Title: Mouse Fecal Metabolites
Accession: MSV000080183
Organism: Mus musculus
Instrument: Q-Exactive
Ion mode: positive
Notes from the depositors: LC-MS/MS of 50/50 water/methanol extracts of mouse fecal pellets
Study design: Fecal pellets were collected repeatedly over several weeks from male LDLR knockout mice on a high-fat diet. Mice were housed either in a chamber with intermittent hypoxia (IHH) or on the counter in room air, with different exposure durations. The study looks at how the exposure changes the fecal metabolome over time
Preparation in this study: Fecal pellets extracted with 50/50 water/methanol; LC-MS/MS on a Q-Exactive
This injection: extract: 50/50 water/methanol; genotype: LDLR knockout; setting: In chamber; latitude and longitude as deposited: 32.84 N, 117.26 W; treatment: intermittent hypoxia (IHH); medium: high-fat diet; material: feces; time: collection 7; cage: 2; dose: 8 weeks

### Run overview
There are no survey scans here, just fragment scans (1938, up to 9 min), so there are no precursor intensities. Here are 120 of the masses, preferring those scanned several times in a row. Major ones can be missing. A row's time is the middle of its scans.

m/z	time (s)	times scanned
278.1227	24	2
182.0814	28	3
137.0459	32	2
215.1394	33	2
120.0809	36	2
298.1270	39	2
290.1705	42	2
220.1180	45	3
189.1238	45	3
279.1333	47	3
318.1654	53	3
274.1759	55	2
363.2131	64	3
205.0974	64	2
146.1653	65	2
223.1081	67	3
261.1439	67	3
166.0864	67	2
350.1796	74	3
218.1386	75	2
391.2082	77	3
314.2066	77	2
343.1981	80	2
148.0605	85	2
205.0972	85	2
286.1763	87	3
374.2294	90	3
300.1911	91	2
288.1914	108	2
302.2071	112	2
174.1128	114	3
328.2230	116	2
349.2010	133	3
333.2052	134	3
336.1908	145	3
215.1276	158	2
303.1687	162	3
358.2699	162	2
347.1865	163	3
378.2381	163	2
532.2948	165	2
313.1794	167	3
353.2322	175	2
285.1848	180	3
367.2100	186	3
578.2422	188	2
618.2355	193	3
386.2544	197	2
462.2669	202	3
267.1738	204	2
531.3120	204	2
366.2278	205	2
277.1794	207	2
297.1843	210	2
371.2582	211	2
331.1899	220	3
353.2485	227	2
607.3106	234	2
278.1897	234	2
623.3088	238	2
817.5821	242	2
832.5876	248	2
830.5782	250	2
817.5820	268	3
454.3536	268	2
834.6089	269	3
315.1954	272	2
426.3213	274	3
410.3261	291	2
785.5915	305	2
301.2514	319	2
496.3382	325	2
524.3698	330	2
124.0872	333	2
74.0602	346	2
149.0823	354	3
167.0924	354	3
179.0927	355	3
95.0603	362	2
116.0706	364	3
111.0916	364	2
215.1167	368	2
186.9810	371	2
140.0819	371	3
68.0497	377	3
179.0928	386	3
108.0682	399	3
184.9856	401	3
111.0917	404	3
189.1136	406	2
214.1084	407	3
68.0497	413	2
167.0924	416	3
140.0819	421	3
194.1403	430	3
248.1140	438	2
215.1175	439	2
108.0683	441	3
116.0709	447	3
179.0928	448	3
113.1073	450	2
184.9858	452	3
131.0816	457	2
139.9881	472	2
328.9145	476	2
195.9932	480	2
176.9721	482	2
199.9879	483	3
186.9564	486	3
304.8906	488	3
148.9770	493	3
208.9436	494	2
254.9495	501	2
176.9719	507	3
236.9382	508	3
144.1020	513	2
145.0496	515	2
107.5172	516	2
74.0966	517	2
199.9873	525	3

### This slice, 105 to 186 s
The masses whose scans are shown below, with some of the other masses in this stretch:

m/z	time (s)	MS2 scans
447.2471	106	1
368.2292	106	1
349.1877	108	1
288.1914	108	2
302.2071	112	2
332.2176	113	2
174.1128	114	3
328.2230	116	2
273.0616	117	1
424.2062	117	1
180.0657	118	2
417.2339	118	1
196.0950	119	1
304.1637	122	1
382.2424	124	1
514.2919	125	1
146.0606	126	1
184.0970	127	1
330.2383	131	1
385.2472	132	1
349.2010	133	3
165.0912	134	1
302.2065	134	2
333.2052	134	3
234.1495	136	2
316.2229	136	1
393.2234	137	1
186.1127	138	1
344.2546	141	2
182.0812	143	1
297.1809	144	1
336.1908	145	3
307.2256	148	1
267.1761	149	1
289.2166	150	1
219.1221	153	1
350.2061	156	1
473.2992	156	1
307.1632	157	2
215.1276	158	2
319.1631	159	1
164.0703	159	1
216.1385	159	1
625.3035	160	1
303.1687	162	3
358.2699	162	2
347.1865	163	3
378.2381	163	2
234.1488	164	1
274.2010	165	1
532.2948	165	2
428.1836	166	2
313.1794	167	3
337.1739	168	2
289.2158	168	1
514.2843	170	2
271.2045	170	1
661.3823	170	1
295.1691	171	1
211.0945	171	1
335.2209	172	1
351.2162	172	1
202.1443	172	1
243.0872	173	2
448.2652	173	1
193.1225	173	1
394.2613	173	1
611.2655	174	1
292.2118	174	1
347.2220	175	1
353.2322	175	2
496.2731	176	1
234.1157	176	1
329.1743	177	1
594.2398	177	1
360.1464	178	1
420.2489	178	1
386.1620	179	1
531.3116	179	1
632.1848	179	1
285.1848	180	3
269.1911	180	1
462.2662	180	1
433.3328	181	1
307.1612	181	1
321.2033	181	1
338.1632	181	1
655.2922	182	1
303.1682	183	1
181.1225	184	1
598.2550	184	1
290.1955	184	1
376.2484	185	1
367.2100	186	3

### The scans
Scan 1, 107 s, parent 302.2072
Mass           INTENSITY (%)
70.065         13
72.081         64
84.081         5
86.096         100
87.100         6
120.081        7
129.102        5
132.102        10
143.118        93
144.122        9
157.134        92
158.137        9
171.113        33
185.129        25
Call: C14H28N3O4+; most likely C14H27N3O4 as [M+H]+. No structure assigned.
Candidates for C14H27N3O4 [M+H]+, with the chance of each:
  Ala-Val-Ile, CCC(C)C(NC(=O)C(NC(=O)C(C)N)C(C)C)C(=O)O, p=0.17
  Ala-Val-Leu, CC(C)CC(NC(=O)C(NC(=O)C(C)N)C(C)C)C(=O)O, p=0.12
  other, p=0.71
Peak assignments:
  70.065 C4H8N+
  72.081 C4H10N+
  84.081 C5H10N+
  86.096 C5H12N+
  120.081 C8H10N+
  129.102 C6H13N2O+ (C8H15NO3 lost)
  132.102 C6H14NO2+ (C8H14N2O2 lost)
  143.118 C7H15N2O+ (C7H13NO3 lost)
  157.134 C8H17N2O+ (C6H11NO3 lost)
  171.113 C8H15N2O2+ (C6H13NO2 lost)
  185.129 C9H17N2O2+ (C5H11NO2 lost)

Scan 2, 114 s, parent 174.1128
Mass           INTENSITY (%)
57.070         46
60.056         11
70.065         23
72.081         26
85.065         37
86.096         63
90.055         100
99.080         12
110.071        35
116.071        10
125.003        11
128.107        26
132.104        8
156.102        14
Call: C8H16NO3+; most likely C8H15NO3 as [M+H]+. No structure assigned. Likely class: Carboxylic acids and derivatives.
Peak assignments:
  57.070 C4H9+ (C4H7NO3 lost)
  70.065 C4H8N+ (C4H8O3 lost)
  72.081 C4H10N+ (C4H6O3 lost)
  85.065 C5H9O+ (C3H7NO2 lost)
  86.096 C5H12N+ (C3H4O3 lost)
  90.055 C3H8NO2+ (C5H8O lost)
  99.080 C6H11O+ (C2H5NO2 lost)
  116.071 C5H10NO2+ (C3H6O lost)
  128.107 C7H14NO+ (CH2O2 lost)
  156.102 C8H14NO2+ (H2O lost)

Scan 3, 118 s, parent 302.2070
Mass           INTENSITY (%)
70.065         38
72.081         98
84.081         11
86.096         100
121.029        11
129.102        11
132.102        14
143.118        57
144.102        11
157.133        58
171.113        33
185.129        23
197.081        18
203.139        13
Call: C14H28N3O4+; most likely C14H27N3O4 as [M+H]+. No structure assigned.
Candidates for C14H27N3O4 [M+H]+, with the chance of each:
  Ala-Ile-Val, CCC(C)C(NC(=O)C(C)N)C(=O)NC(C(=O)O)C(C)C, p=0.08
  Ala-Val-Ile, CCC(C)C(NC(=O)C(NC(=O)C(C)N)C(C)C)C(=O)O, p=0.07
  other, p=0.85
Peak assignments:
  70.065 C4H8N+
  72.081 C4H10N+
  84.081 C5H10N+
  86.096 C5H12N+
  121.029 C7H5O2+
  129.102 C6H13N2O+ (C8H15NO3 lost)
  132.102 C6H14NO2+ (C8H14N2O2 lost)
  143.118 C7H15N2O+ (C7H13NO3 lost)
  144.102 C7H14NO2+ (C7H14N2O2 lost)
  157.133 C8H17N2O+ (C6H11NO3 lost)
  171.113 C8H15N2O2+ (C6H13NO2 lost)
  185.129 C9H17N2O2+ (C5H11NO2 lost)
  203.139 C9H19N2O3+ (C5H9NO lost)

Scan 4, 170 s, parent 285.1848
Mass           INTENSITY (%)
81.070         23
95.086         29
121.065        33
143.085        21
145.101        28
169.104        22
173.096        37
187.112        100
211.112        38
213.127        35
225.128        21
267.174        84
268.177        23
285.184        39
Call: Level 4: C19H25O2+.
Peak assignments:
  81.070 C6H9+
  95.086 C7H11+ (C12H14O2 lost)
  121.065 C8H9O+ (C11H16O lost)
  143.085 C11H11+ (C8H14O2 lost)
  145.101 C11H13+ (C8H12O2 lost)
  173.096 C12H13O+ (C7H12O lost)
  187.112 C13H15O+ (C6H10O lost)
  211.112 C15H15O+ (C4H10O lost)
  213.127 C15H17O+ (C4H8O lost)
  225.128 C16H17O+ (C3H8O lost)
  267.174 C19H23O+ (H2O lost)
  285.184 precursor

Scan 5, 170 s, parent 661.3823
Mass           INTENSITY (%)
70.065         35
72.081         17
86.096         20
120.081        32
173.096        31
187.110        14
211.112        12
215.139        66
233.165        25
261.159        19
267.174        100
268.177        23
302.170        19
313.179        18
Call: Small ions: 120.081 C8H10N+, 86.096 C5H12N+, 72.081 C4H10N+, 70.065 C4H8N+. Often a marker: 120.081 (phenylalanine immonium), 86.096 (leucine or isoleucine immonium), 70.065 (proline immonium); isomers are possible. No formula scored well. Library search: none.

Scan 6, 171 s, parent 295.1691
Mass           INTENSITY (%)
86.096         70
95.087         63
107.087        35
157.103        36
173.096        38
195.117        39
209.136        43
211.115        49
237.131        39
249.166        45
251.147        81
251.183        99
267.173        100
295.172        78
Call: Precursor loses CO to 267.173. Small ions: 95.087 C7H11+, 86.096 C5H12N+. Often a marker: 86.096 (leucine or isoleucine immonium); isomers are possible. No formula scored well. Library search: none.

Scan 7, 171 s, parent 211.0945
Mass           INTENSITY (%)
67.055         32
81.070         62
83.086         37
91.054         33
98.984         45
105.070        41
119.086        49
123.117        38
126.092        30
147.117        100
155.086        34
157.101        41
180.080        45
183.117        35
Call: Small ions: 91.054 C7H7+, 83.086 C6H11+, 81.070 C6H9+, 67.055 C5H7+. Often a marker: 91.054 (benzyl or tropylium); isomers are possible. No formula scored well. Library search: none.

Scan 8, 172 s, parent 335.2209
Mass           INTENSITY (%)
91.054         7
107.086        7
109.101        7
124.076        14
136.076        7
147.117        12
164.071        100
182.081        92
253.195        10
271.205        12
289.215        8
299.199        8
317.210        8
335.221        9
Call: Composition C20H31O4+; not identified further. This scan alone may not settle the call. Some main peaks are unassigned, so the spectrum may be mixed.

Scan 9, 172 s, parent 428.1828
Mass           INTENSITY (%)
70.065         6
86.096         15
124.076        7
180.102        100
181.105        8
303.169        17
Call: Small ions: 86.096 C5H12N+, 70.065 C4H8N+. No formula scored well. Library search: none.

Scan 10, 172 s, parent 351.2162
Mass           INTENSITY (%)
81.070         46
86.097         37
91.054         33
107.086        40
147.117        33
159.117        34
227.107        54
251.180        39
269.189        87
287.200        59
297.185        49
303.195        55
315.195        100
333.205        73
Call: Precursor loses H2O to 333.205, 2 H2O to 315.195, 3 H2O to 297.185, CH2O2 + H2O to 287.200. Small ions: 159.117 C12H15+, 147.117 C11H15+, 107.086 C8H11+, 91.054 C7H7+, 86.097 C5H12N+, 81.070 C6H9+. Often a marker: 91.054 (benzyl or tropylium), 86.097 (leucine or isoleucine immonium); isomers are possible. No formula scored well. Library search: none.

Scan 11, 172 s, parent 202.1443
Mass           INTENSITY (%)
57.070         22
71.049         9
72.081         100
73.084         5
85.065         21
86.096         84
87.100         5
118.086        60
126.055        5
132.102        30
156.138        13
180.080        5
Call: C10H20NO3+; most likely C10H19NO3 as [M+H]+. No structure assigned. Likely class: Carboxylic acids and derivatives.
Peak assignments:
  57.070 C4H9+ (C6H11NO3 lost)
  71.049 C4H7O+ (C6H13NO2 lost)
  72.081 C4H10N+ (C6H10O3 lost)
  85.065 C5H9O+ (C5H11NO2 lost)
  86.096 C5H12N+ (C5H8O3 lost)
  118.086 C5H12NO2+ (C5H8O lost)
  132.102 C6H14NO2+ (C4H6O lost)
  156.138 C9H18NO+ (CH2O2 lost)

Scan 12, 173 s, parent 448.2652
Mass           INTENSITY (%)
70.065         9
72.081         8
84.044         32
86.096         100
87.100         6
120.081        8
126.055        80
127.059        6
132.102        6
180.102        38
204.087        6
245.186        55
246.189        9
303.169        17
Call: Precursor loses C8H13NO5 to 245.186. Small ions: 120.081 C8H10N+, 86.096 C5H12N+, 84.044 C4H6NO+, 72.081 C4H10N+, 70.065 C4H8N+. Often a marker: 86.096 (leucine or isoleucine immonium), 84.044 (glutamate or glutamine fragment); isomers are possible. Ranked ion formulas (unconfirmed): C20H38N3O8+ 0.10. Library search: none.

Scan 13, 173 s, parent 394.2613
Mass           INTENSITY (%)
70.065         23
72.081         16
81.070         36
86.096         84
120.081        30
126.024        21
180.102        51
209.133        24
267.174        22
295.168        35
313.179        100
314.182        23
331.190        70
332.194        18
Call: Small ions: 120.081 C8H10N+, 86.096 C5H12N+, 81.070 C6H9+, 72.081 C4H10N+, 70.065 C4H8N+. Often a marker: 120.081 (phenylalanine immonium), 86.096 (leucine or isoleucine immonium), 70.065 (proline immonium); isomers are possible. Ranked ion formulas (unconfirmed): C22H36NO5+ 0.26. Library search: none.

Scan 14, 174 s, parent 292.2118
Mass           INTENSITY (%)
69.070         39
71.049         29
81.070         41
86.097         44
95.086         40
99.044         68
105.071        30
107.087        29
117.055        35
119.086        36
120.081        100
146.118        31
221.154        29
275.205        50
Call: Tentative composition C14H30NO5+. This ion alone may not settle the call.
Peak assignments:
  69.070 C5H9+
  71.049 C4H7O+
  81.070 C6H9+
  86.097 C5H12N+
  95.086 C7H11+
  99.044 C5H7O2+
  117.055 C5H9O3+ (C9H21NO2 lost)
  119.086 C9H11+
  120.081 C8H10N+
  146.118 C7H16NO2+ (C7H14O3 lost)
  221.154 C14H21O2+

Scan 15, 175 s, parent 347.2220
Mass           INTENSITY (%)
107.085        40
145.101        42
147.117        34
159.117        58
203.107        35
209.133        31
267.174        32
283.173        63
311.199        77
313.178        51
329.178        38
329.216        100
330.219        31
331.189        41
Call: C21H31O4+; most likely C21H30O4 as [M+H]+. No structure assigned.
Peak assignments:
  107.085 C8H11+
  145.101 C11H13+
  147.117 C11H15+
  159.117 C12H15+ (C9H16O4 lost)
  203.107 C13H15O2+ (C8H16O2 lost)
  267.174 C19H23O+
  311.199 C21H27O2+ (2 H2O lost)
  313.178 C20H25O3+
  331.189 C20H27O4+ (CH4 lost)

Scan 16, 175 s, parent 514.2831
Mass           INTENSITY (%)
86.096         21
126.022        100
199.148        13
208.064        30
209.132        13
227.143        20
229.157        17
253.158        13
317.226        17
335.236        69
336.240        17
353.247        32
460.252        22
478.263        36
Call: [M+H]+ of C26H43NO7S; best candidate, uncertain: 7-oxo-taurodeoxycholate, CC(CCC(=O)NCCS(=O)(=O)O)C1CCC2C3C(=O)CC4CC(O)CCC4(C)C3CC(O)C12C. Likely class: Steroids and steroid derivatives.
Candidates for C26H43NO7S [M+H]+, with the chance of each:
  7-oxo-taurodeoxycholate, CC(CCC(=O)NCCS(=O)(=O)O)C1CCC2C3C(=O)CC4CC(O)CCC4(C)C3CC(O)C12C, p=0.53
  other, p=0.47
Peak assignments:
  86.096 C5H12N+
  126.022 C2H8NO3S+
  199.148 C15H19+
  208.064 C7H14NO4S+
  209.132 C16H17+
  227.143 C16H19O+
  253.158 C18H21O+
  317.226 C24H29+
  335.236 C24H31O+
  353.247 C24H33O2+
  460.252 C26H38NO4S+ (3 H2O lost)
  478.263 C26H40NO5S+ (2 H2O lost)

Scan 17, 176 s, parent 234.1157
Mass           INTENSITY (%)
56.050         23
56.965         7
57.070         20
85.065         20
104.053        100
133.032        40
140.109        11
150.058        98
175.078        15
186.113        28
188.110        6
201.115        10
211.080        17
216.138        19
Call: C10H20NO3S+; most likely C10H19NO3S as [M+H]+. No structure assigned. Likely class: Carboxylic acids and derivatives.
Peak assignments:
  56.050 C3H6N+ (C7H14O3S lost)
  57.070 C4H9+ (C6H11NO3S lost)
  85.065 C5H9O+ (C5H11NO2S lost)
  104.053 C4H10NS+ (C6H10O3 lost)
  133.032 C5H9O2S+ (C5H11NO lost)
  150.058 C5H12NO2S+ (C5H8O lost)
  175.078 C8H15O2S+ (C2H5NO lost)
  186.113 C9H16NO3+ (CH4S lost)
  188.110 C9H18NOS+ (CH2O2 lost)

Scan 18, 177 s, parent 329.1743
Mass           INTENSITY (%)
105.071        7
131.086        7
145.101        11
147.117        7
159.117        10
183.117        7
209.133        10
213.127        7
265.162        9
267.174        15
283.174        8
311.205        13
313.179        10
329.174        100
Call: Tentative composition C20H25O4+. This scan alone may not settle the call.
Peak assignments:
  131.086 C10H11+ (C10H14O4 lost)
  145.101 C11H13+ (C9H12O4 lost)
  147.117 C11H15+ (C9H10O4 lost)
  159.117 C12H15+ (C8H10O4 lost)
  183.117 C14H15+ (C6H10O4 lost)
  209.133 C16H17+ (C4H8O4 lost)
  213.127 C15H17O+ (C5H8O3 lost)
  267.174 C19H23O+ (CH2O3 lost)
  329.174 precursor

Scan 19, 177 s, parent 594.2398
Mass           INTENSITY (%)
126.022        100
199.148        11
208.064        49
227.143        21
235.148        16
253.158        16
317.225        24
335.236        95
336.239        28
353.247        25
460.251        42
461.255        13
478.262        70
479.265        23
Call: C26H44NO10S2+; most likely C26H43NO10S2 as [M+H]+. No structure assigned. Likely class: Steroids and steroid derivatives.
Peak assignments:
  126.022 C2H8NO3S+
  199.148 C15H19+
  208.064 C7H14NO4S+
  227.143 C16H19O+
  235.148 C18H19+
  253.158 C18H21O+
  317.225 C24H29+
  335.236 C24H31O+
  353.247 C24H33O2+
  460.251 C22H38NO9+ (C4H6OS2 lost)
  478.262 C22H40NO10+ (C4H4S2 lost)

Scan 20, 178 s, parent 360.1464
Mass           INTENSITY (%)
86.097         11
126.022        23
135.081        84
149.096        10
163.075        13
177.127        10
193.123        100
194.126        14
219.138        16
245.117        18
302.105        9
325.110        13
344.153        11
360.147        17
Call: C16H26NO6S+; most likely C16H25NO6S as [M+H]+. No structure assigned. This scan alone may not settle the call.
Candidates for C16H25NO6S [M+H]+, with the chance of each:
  COc1cc(CCCCCCC(=O)NCCS(=O)(=O)O)ccc1O (in silico), p=0.14
  other, p=0.86
Peak assignments:
  86.097 C5H12N+
  126.022 C2H8NO3S+
  135.081 C9H11O+
  149.096 C10H13O+
  163.075 C10H11O2+ (C6H15NO4S lost)
  177.127 C12H17O+ (C4H9NO5S lost)
  193.123 C12H17O2+ (C4H9NO4S lost)
  219.138 C14H19O2+ (C2H7NO4S lost)
  245.117 C15H17O3+
  302.105 C13H20NO5S+ (C3H6O lost)
  325.110 C16H21O5S+ (H2O + NH3 lost)
  360.147 precursor

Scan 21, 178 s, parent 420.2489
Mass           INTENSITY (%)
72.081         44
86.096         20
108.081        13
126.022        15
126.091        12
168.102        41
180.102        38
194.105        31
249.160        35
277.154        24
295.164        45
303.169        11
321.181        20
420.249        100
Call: Composition C22H34N3O5+; not identified further.
Peak assignments:
  72.081 C4H10N+
  86.096 C5H12N+
  108.081 C7H10N+
  126.091 C7H12NO+
  168.102 C9H14NO2+
  180.102 C10H14NO2+
  194.105 C10H14N2O2+•
  249.160 C14H21N2O2+ (C8H13NO3 lost)
  277.154 C15H21N2O3+ (C7H13NO2 lost)
  295.164 C15H23N2O4+ (C7H11NO lost)
  303.169 C17H23N2O3+ (C5H11NO2 lost)
  321.181 C17H25N2O4+ (C5H9NO lost)
  420.249 precursor

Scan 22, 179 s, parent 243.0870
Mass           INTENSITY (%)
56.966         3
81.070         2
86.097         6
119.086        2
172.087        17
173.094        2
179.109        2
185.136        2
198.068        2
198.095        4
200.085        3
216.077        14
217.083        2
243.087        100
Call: [M+H]+ of C12H10N4O2; best candidate, uncertain: lumichrome, Cc1cc2nc3[nH]c(=O)[nH]c(=O)c3nc2cc1C.
Candidates for C12H10N4O2 [M+H]+, with the chance of each:
  lumichrome, Cc1cc2nc3[nH]c(=O)[nH]c(=O)c3nc2cc1C, p=0.58
  6,9-dimethyl-1H-benzo[g]pteridine-2,4-dione, Cc1ccc(C)c2nc3c(=O)[nH]c(=O)[nH]c3nc12, p=0.06
  Cc1cc2nc3[nH]c(=O)c(=O)[nH]c3nc2cc1C, p=0.04
  other, p=0.32
Peak assignments:
  119.086 C9H11+ (C3N4O2 lost)
  172.087 C10H10N3+ (C2HNO2 lost)
  173.094 C10H11N3+•
  216.077 C11H10N3O2+ (HCN lost)
  243.087 precursor

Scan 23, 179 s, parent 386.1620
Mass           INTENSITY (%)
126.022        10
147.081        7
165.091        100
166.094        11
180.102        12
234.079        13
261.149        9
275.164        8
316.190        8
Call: [M+H]+ of C18H27NO6S; best candidate, uncertain: alpha-CEHC taurine, Cc1c(C)c2c(c(C)c1O)CCC(C)(CCC(=O)NCCS(=O)(=O)O)O2.
Candidates for C18H27NO6S [M+H]+, with the chance of each:
  alpha-CEHC taurine, Cc1c(C)c2c(c(C)c1O)CCC(C)(CCC(=O)NCCS(=O)(=O)O)O2, p=0.66
  other, p=0.34
Peak assignments:
  126.022 C2H8NO3S+
  147.081 C10H11O+
  165.091 C10H13O2+
  180.102 C10H14NO2+
  234.079 C9H16NO4S+ (C9H12O2 lost)
  261.149 C16H21O3+ (C2H7NO3S lost)
  275.164 C17H23O3+ (CH5NO3S lost)

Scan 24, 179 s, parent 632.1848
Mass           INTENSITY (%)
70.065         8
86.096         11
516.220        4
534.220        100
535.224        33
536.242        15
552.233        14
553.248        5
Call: Small ions: 86.096 C5H12N+, 70.065 C4H8N+. No formula scored well. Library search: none.

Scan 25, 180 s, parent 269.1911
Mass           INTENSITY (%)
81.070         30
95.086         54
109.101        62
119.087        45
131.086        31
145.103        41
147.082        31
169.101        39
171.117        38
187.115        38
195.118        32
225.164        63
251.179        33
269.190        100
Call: Composition C19H25O+; not identified further.
Peak assignments:
  81.070 C6H9+ (C13H16O lost)
  95.086 C7H11+ (C12H14O lost)
  109.101 C8H13+ (C11H12O lost)
  131.086 C10H11+ (C9H14O lost)
  169.101 C13H13+ (C6H12O lost)
  171.117 C13H15+ (C6H10O lost)
  195.118 C15H15+ (C4H10O lost)
  225.164 C17H21+ (C2H4O lost)
  251.179 C19H23+ (H2O lost)
  269.190 precursor

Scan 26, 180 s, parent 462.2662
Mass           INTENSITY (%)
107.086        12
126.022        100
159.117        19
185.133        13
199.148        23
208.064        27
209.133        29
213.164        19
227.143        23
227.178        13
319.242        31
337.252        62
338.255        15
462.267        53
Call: Tentative composition C26H40NO4S+.
Peak assignments:
  107.086 C8H11+
  126.022 C2H8NO3S+
  159.117 C12H15+
  185.133 C14H17+
  199.148 C15H19+
  208.064 C7H14NO4S+
  209.133 C16H17+
  213.164 C16H21+
  227.143 C16H19O+
  227.178 C17H23+
  319.242 C24H31+
  337.252 C24H33O+ (C2H7NO3S lost)
  462.267 precursor

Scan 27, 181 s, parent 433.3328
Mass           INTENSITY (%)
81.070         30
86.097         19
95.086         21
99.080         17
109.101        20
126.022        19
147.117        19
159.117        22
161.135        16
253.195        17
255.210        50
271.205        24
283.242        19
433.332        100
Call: Small ions: 159.117 C12H15+, 147.117 C11H15+, 109.101 C8H13+, 95.086 C7H11+, 86.097 C5H12N+, 81.070 C6H9+. Often a marker: 86.097 (leucine or isoleucine immonium); isomers are possible. No formula scored well. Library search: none.

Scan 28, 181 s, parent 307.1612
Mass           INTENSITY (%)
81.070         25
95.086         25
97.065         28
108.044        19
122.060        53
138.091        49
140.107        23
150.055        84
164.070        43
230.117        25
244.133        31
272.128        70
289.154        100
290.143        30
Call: Small ions: 95.086 C7H11+, 81.070 C6H9+. No formula scored well. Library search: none.

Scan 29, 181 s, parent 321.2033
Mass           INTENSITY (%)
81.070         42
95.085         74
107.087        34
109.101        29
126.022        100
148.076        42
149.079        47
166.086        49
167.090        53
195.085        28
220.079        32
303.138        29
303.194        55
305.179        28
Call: Tentative composition C19H29O4+. This scan alone may not settle the call. Some main peaks are unassigned, so the spectrum may be mixed.

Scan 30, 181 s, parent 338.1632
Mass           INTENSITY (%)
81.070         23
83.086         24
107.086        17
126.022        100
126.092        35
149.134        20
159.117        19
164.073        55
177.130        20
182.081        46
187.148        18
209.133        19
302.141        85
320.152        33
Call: C14H28NO6S+; most likely C14H27NO6S as [M+H]+. No structure assigned.
Candidates for C14H27NO6S [M+H]+, with the chance of each:
  O=C(O)CCCCCCCCCCC(=O)NCCS(=O)(=O)O (in silico), p=0.18
  other, p=0.82
Peak assignments:
  81.070 C6H9+
  83.086 C6H11+
  107.086 C8H11+
  126.022 C2H8NO3S+
  126.092 C7H12NO+
  159.117 C12H15+
  164.073 C6H14NO2S+ (C8H14O4 lost)
  177.130 C9H21OS+ (C5H7NO5 lost)
  182.081 C9H12NO3+
  302.141 C14H24NO4S+ (2 H2O lost)
  320.152 C14H26NO5S+ (H2O lost)

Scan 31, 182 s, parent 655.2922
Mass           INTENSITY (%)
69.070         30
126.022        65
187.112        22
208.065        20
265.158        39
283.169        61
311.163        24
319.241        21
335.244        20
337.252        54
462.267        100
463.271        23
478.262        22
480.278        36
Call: Tentative composition C28H51N2O11S2+. This scan alone may not settle the call.
Peak assignments:
  69.070 C5H9+
  126.022 C2H8NO3S+
  187.112 C13H15O+
  208.065 C7H14NO4S+

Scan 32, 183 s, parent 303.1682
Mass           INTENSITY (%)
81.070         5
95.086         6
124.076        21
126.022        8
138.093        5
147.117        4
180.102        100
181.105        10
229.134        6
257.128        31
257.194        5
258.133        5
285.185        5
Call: Tentative composition C17H23N2O3+. This scan alone may not settle the call.
Peak assignments:
  81.070 C6H9+
  95.086 C7H11+
  124.076 C7H10NO+ (C10H13NO2 lost)
  147.117 C11H15+ (C6H8N2O3 lost)
  180.102 C10H14NO2+ (C7H9NO lost)
  229.134 C14H17N2O+ (C3H6O2 lost)
  257.128 C15H17N2O2+ (C2H6O lost)

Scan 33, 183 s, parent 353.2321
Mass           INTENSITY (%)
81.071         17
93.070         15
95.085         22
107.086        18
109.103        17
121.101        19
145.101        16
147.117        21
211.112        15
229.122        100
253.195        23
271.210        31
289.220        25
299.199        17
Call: C20H33O5+; most likely C20H32O5 as [M+H]+. No structure assigned.

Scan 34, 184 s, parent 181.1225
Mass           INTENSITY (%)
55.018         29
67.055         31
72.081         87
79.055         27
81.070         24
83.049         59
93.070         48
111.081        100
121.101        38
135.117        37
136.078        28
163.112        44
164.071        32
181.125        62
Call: Precursor loses H2O to 163.112, CH2O2 to 135.117, C2H4O2 to 121.101. Small ions: 135.117 C10H15+, 121.101 C9H13+, 93.070 C7H9+, 81.070 C6H9+, 79.055 C6H7+, 72.081 C4H10N+, 67.055 C5H7+, 55.018 C3H3O+. No formula scored well. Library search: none.

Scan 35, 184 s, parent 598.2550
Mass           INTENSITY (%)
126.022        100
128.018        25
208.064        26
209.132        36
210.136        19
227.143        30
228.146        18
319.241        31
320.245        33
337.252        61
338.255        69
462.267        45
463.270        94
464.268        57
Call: No formula scored well. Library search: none.

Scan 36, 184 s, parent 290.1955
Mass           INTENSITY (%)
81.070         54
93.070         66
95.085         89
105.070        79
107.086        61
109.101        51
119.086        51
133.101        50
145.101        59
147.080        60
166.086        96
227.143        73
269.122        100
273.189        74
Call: C14H28NO5+; most likely C14H24O5 as [M+NH4]+. No structure assigned. This scan alone may not settle the call.
Peak assignments:
  81.070 C6H9+
  93.070 C7H9+
  95.085 C7H11+ (C7H17NO5 lost)
  105.070 C8H9+
  107.086 C8H11+
  109.101 C8H13+ (C6H15NO5 lost)
  119.086 C9H11+
  133.101 C10H13+
  145.101 C11H13+
  147.080 C10H11O+

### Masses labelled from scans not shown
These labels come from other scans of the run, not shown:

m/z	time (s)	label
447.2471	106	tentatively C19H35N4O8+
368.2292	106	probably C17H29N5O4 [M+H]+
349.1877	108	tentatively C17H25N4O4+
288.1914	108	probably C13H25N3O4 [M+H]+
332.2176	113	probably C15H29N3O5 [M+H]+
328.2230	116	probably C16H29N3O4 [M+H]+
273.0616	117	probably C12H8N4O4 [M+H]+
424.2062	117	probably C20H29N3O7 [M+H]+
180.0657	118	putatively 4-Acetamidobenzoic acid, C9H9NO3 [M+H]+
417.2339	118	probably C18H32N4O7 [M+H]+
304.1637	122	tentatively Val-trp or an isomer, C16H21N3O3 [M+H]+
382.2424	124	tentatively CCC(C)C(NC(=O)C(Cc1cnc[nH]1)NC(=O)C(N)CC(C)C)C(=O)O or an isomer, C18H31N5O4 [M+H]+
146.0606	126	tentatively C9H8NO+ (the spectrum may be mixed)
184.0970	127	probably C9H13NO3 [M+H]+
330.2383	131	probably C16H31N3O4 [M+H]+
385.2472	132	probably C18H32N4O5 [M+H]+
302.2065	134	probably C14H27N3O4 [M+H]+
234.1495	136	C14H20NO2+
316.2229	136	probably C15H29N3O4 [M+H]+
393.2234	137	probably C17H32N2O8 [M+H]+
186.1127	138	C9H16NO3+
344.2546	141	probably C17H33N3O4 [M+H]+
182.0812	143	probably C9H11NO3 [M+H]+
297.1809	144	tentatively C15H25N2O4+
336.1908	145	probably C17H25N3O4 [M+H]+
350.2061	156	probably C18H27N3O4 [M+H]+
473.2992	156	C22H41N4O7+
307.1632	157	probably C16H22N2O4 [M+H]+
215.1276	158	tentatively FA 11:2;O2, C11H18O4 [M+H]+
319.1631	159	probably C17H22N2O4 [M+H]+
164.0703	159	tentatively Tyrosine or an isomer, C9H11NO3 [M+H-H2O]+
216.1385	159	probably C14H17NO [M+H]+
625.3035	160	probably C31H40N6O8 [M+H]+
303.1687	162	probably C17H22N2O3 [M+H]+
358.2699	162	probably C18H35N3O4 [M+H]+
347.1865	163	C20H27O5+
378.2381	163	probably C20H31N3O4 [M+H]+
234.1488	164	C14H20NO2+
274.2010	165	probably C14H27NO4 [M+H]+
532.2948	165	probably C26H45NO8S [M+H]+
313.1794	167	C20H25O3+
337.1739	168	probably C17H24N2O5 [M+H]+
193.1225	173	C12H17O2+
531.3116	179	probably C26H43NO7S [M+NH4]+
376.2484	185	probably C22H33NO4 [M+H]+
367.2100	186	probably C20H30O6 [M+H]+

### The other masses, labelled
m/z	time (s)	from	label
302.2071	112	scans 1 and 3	probably C14H27N3O4 [M+H]+
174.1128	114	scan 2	probably C8H15NO3 [M+H]+
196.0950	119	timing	probably [M+Na]+ of the molecule that gives 174.1128 (C8H15NO3)
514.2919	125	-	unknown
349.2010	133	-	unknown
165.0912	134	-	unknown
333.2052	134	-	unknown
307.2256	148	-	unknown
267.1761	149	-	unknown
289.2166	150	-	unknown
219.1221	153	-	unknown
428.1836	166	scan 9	unknown
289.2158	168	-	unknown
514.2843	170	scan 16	tentatively 7-oxo-taurodeoxycholate, C26H43NO7S [M+H]+
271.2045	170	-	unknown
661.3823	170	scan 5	unknown
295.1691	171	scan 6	unknown
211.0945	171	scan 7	unknown
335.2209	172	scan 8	probably C20H31O4+ (the spectrum may be mixed)
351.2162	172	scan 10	unknown
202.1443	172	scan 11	probably C10H19NO3 [M+H]+
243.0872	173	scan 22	tentatively lumichrome, C12H10N4O2 [M+H]+
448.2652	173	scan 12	unknown
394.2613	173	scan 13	unknown
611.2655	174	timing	probably [M+NH4]+ of the molecule that gives 594.2398 (C26H43NO10S2)
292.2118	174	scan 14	tentatively C14H30NO5+
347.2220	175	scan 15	probably C21H30O4 [M+H]+
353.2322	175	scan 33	probably C20H32O5 [M+H]+
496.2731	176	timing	probably [M+H-H2O]+ of the molecule that gives 531.3116 (C26H43NO7S)
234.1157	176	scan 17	probably C10H19NO3S [M+H]+
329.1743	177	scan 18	tentatively C20H25O4+
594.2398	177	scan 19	probably C26H43NO10S2 [M+H]+
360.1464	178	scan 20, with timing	probably C16H25NO6S [M+H]+, though it may just be [M+Na]+ of the molecule that gives 338.1632 (C14H27NO6S)
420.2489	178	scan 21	C22H34N3O5+
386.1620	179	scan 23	tentatively alpha-CEHC taurine, C18H27NO6S [M+H]+
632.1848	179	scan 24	unknown
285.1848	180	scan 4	C19H25O2+
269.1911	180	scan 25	C19H25O+
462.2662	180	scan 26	tentatively C26H40NO4S+
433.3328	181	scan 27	unknown
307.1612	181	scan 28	unknown
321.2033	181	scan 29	tentatively C19H29O4+ (the spectrum may be mixed)
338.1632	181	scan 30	probably C14H27NO6S [M+H]+
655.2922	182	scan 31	tentatively C28H51N2O11S2+
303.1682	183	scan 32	tentatively C17H23N2O3+
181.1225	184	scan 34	unknown
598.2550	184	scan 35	unknown
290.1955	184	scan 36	probably C14H24O5 [M+NH4]+

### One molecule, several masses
- At 114 s, 2 masses probably come from one molecule, C8H15NO3: 174.1128 [M+H]+ and 196.0950 [M+Na]+.
- At 177 s, 2 masses probably come from one molecule, C26H43NO10S2: 594.2398 [M+H]+ and 611.2655 [M+NH4]+.
- At 179 s, 2 masses probably come from one molecule, C26H43NO7S: 531.3116 [M+NH4]+ and 496.2731 [M+H-H2O]+.